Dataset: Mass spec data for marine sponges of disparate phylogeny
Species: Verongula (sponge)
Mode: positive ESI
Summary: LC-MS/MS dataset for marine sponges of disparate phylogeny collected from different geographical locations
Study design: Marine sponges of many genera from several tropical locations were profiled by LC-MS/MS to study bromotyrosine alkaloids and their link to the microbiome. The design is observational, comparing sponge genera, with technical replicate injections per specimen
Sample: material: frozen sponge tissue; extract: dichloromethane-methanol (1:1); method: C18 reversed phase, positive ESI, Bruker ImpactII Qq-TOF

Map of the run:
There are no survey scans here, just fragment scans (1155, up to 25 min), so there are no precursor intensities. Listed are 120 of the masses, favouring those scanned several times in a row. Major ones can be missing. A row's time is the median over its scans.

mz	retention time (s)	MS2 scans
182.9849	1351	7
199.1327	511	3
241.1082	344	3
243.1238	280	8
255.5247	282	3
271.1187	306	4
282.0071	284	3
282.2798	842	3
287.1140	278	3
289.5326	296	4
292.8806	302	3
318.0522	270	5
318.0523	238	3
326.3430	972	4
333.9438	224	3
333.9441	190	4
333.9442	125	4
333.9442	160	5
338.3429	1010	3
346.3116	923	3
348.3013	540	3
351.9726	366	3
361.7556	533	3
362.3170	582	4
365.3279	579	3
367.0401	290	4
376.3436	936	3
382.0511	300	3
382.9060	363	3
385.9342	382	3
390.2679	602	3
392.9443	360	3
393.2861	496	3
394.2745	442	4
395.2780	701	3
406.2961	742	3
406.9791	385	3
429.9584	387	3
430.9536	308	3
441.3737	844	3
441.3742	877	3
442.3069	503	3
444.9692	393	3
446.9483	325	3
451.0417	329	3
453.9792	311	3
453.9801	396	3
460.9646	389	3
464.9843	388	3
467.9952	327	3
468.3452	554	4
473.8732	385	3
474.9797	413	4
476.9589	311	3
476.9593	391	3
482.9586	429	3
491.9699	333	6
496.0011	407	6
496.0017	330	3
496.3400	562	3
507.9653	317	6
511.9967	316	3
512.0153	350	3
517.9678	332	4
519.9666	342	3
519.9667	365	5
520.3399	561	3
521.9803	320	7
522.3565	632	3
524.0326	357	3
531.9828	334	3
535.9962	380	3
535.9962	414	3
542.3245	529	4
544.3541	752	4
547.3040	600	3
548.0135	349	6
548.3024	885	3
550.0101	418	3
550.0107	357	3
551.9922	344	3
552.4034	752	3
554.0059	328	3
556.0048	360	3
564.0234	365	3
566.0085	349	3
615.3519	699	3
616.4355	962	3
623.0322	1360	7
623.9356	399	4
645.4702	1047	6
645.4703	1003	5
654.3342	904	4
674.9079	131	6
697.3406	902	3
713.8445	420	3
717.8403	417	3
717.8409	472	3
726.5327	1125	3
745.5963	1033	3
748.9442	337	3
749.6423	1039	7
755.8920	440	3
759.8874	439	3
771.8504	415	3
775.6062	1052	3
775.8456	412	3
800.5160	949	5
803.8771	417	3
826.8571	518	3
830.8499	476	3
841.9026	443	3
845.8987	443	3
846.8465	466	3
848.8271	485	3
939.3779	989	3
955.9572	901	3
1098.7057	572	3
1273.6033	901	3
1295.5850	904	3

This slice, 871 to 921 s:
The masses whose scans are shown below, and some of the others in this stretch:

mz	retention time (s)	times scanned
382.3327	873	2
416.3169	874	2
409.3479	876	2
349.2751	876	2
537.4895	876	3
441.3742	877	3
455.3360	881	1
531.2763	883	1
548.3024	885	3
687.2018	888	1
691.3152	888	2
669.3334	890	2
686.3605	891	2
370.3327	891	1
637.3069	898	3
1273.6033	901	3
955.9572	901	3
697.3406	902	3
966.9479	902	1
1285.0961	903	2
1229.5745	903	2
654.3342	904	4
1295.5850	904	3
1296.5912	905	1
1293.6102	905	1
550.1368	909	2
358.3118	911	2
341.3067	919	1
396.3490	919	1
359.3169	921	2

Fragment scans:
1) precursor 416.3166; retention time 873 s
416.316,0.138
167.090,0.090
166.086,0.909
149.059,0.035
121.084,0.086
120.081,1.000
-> Probably FA 17:1 amide of phenylalanine, C26H41NO3, as [M+H]+.
Annotated peaks:
120.081 = C8H10N+
166.086 = C9H12NO2+
416.316 = C26H42NO3+ (precursor)

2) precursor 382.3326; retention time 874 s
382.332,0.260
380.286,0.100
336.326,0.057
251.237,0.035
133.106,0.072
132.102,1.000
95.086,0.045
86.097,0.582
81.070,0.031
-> Likely formula C23H43NO3 ([M+H]+, ion C23H44NO3+). Class: Carboxylic acids and derivatives.
Annotated peaks:
86.097 = C5H12N+
95.086 = C7H11+
132.102 = C6H14NO2+
336.326 = C22H42NO+ (loss of CH2O2)
382.332 = C23H44NO3+ (precursor)

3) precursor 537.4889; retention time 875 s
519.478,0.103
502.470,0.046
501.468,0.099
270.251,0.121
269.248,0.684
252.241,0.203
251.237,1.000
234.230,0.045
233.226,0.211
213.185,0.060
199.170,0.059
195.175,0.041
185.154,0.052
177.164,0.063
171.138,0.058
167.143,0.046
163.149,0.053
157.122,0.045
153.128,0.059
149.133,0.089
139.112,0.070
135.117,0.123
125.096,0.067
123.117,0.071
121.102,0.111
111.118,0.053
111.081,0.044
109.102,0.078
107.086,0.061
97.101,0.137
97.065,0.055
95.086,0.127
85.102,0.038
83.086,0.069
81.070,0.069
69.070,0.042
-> Composition C34H65O4+; not identified further. Class: Fatty Acyls.
Annotated peaks:
69.070 = C5H9+
81.070 = C6H9+
83.086 = C6H11+
95.086 = C7H11+
97.065 = C6H9O+
97.101 = C7H13+
107.086 = C8H11+
109.102 = C8H13+
111.081 = C7H11O+
111.118 = C8H15+
121.102 = C9H13+
123.117 = C9H15+
125.096 = C8H13O+
135.117 = C10H15+
139.112 = C9H15O+
149.133 = C11H17+
153.128 = C10H17O+
157.122 = C9H17O2+
163.149 = C12H19+
167.143 = C11H19O+
171.138 = C10H19O2+
177.164 = C13H21+
185.154 = C11H21O2+
195.175 = C13H23O+
199.170 = C12H23O2+
213.185 = C13H25O2+
233.226 = C17H29+
251.237 = C17H31O+
269.248 = C17H33O2+
501.468 = C34H61O2+ (loss of 2 H2O)
519.478 = C34H63O3+ (loss of H2O)

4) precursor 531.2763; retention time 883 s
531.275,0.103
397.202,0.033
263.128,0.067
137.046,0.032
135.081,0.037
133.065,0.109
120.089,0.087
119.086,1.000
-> Tentative composition C33H39O6+. Another ion of the same compound would help confirm this.
Annotated peaks:
119.086 = C9H11+
133.065 = C9H9O+
263.128 = C15H19O4+
531.275 = C33H39O6+ (precursor)

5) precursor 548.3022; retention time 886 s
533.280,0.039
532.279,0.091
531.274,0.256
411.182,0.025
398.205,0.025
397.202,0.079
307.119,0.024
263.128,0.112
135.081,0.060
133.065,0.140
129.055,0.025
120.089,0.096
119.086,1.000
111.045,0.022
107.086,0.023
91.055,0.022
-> Likely formula C33H38O6 ([M+NH4]+, ion C33H42NO6+). This scan alone may not settle the call.
Annotated peaks:
119.086 = C9H11+
133.065 = C9H9O+
135.081 = C9H11O+
263.128 = C15H19O4+
397.202 = C24H29O5+
531.274 = C33H39O6+ (loss of NH3)

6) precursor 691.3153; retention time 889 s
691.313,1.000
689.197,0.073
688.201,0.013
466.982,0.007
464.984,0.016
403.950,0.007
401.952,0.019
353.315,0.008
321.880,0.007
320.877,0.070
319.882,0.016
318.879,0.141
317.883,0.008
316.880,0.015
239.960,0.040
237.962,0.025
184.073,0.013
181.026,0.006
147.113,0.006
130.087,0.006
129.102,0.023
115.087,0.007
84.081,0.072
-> Low-mass fragments fit 115.087 C5H11N2O+, 84.081 C5H10N+.

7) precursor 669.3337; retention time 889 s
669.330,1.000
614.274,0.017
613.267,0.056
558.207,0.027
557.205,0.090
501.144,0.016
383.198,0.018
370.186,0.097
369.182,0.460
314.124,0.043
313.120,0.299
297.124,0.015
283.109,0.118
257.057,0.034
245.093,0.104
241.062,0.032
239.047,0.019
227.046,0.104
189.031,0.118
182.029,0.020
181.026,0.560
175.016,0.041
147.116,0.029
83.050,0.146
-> Tentative composition C34H55O9P2+.
Annotated peaks:
83.050 = C5H7O+
147.116 = C11H15+
175.016 = C6H8O4P+
181.026 = C5H10O5P+
189.031 = C7H10O4P+
227.046 = C10H12O4P+
245.093 = C11H18O4P+
257.057 = C11H14O5P+
283.109 = C14H20O4P+
313.120 = C15H22O5P+
369.182 = C19H30O5P+
557.205 = C26H39O9P2+
669.330 = C34H55O9P2+ (precursor)

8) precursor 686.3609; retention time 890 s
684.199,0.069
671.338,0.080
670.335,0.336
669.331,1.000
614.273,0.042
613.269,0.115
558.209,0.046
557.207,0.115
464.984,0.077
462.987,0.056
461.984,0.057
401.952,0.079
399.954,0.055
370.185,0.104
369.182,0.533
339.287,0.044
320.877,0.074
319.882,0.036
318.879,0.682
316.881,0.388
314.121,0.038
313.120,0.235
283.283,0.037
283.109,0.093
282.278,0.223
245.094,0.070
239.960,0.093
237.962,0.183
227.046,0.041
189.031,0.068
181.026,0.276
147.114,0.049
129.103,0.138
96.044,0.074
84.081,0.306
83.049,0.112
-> Tentative composition C34H58NO9P2+. This scan alone may not settle the call.
Annotated peaks:
83.049 = C5H7O+
181.026 = C5H10O5P+
189.031 = C7H10O4P+
227.046 = C10H12O4P+
245.094 = C11H18O4P+
282.278 = C18H36NO+
283.109 = C14H20O4P+
313.120 = C15H22O5P+
369.182 = C19H30O5P+
557.207 = C26H39O9P2+
613.269 = C30H47O9P2+ (loss of C4H11N)
669.331 = C34H55O9P2+ (loss of NH3)

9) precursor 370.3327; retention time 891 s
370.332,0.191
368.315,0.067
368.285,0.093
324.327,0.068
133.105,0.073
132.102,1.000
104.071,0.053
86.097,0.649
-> Likely formula C22H43NO3 ([M+H]+, ion C22H44NO3+). Class: Carboxylic acids and derivatives.
Annotated peaks:
86.097 = C5H12N+
104.071 = C4H10NO2+
132.102 = C6H14NO2+
324.327 = C21H42NO+ (loss of CH2O2)
370.332 = C22H44NO3+ (precursor)

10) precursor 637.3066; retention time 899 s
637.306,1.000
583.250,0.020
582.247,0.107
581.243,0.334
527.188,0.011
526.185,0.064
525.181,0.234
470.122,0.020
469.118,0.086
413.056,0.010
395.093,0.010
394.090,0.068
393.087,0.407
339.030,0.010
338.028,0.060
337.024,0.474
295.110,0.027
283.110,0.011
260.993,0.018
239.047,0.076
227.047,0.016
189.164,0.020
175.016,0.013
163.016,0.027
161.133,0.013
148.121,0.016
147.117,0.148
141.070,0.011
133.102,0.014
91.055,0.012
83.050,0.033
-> Tentative composition C33H51O8P2+.
Annotated peaks:
83.050 = C5H7O+
147.117 = C11H15+
163.016 = C5H8O4P+
189.164 = C14H21+
239.047 = C11H12O4P+
295.110 = C15H20O4P+
337.024 = C11H15O8P2+
393.087 = C15H23O8P2+
469.118 = C21H27O8P2+
525.181 = C25H35O8P2+
581.243 = C29H43O8P2+ (loss of C4H8)
637.306 = C33H51O8P2+ (precursor)

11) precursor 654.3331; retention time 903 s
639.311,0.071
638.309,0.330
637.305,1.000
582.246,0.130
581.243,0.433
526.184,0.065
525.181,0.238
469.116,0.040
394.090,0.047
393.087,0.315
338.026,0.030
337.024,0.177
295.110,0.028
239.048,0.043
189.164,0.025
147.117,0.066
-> Tentative composition C33H54NO8P2+. The call may need more than this one scan.
Annotated peaks:
147.117 = C11H15+
239.048 = C11H12O4P+
337.024 = C11H15O8P2+
393.087 = C15H23O8P2+
525.181 = C25H35O8P2+
581.243 = C29H43O8P2+ (loss of C4H11N)
637.305 = C33H51O8P2+ (loss of NH3)
Chance of each structure for C33H50O8P2 [M+NH4]+:
CC(C)(C)c1ccc(OP2(=O)OCC3(CO2)COP(=O)(Oc2ccc(C(C)(C)C)cc2C(C)(C)C)OC3)c(C(C)(C)C)c1, p=0.34
something else, p=0.66

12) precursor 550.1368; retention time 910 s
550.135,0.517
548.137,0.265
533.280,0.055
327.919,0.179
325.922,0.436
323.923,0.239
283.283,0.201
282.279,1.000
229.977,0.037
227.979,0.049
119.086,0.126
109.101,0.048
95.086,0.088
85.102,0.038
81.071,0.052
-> Low-mass fragments fit 119.086 C9H11+, 95.086 C7H11+, 81.071 C6H9+.

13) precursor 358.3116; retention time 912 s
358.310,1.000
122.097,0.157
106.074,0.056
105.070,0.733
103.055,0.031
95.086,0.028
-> Likely formula C24H39NO ([M+H]+, ion C24H40NO+).
Annotated peaks:
103.055 = C8H7+
105.070 = C8H9+
122.097 = C8H12N+
358.310 = C24H40NO+ (precursor)

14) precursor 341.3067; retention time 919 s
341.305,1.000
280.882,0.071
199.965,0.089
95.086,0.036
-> Composition C21H41O3+; not identified further. This scan alone may not settle the call.

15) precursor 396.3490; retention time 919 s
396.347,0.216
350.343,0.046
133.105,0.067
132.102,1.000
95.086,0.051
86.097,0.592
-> Likely formula C24H45NO3 ([M+H]+, ion C24H46NO3+).
Annotated peaks:
86.097 = C5H12N+
95.086 = C7H11+
132.102 = C6H14NO2+
350.343 = C23H44NO+ (loss of CH2O2)
396.347 = C24H46NO3+ (precursor)

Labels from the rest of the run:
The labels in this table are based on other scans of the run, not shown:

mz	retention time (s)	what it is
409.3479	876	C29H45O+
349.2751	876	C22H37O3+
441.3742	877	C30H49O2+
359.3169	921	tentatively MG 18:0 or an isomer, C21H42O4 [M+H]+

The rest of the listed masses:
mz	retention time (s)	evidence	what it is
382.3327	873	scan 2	probably C23H43NO3 [M+H]+
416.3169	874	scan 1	likely FA 17:1 amide of phenylalanine, C26H41NO3 [M+H]+
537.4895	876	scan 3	C34H65O4+
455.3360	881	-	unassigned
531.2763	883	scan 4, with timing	probably [M+H]+ of the molecule that gives 548.3024 (C33H38O6)
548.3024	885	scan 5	probably C33H38O6 [M+NH4]+
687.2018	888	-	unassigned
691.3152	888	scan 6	unassigned
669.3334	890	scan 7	tentatively C34H55O9P2+
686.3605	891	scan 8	tentatively C34H58NO9P2+
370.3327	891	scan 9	probably C22H43NO3 [M+H]+
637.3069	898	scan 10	tentatively C33H51O8P2+
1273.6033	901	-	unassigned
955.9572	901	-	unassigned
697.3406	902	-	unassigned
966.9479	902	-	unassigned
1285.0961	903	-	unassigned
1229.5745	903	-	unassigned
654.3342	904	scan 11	tentatively C33H54NO8P2+
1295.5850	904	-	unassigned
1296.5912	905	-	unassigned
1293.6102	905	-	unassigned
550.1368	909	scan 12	unassigned
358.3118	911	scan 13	probably C24H39NO [M+H]+
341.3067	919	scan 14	probably C21H41O3+
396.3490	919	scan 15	probably C24H45NO3 [M+H]+

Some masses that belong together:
- At 885 s, 2 masses probably come from one molecule, C33H38O6: 548.3024 [M+NH4]+ and 531.2763 [M+H]+.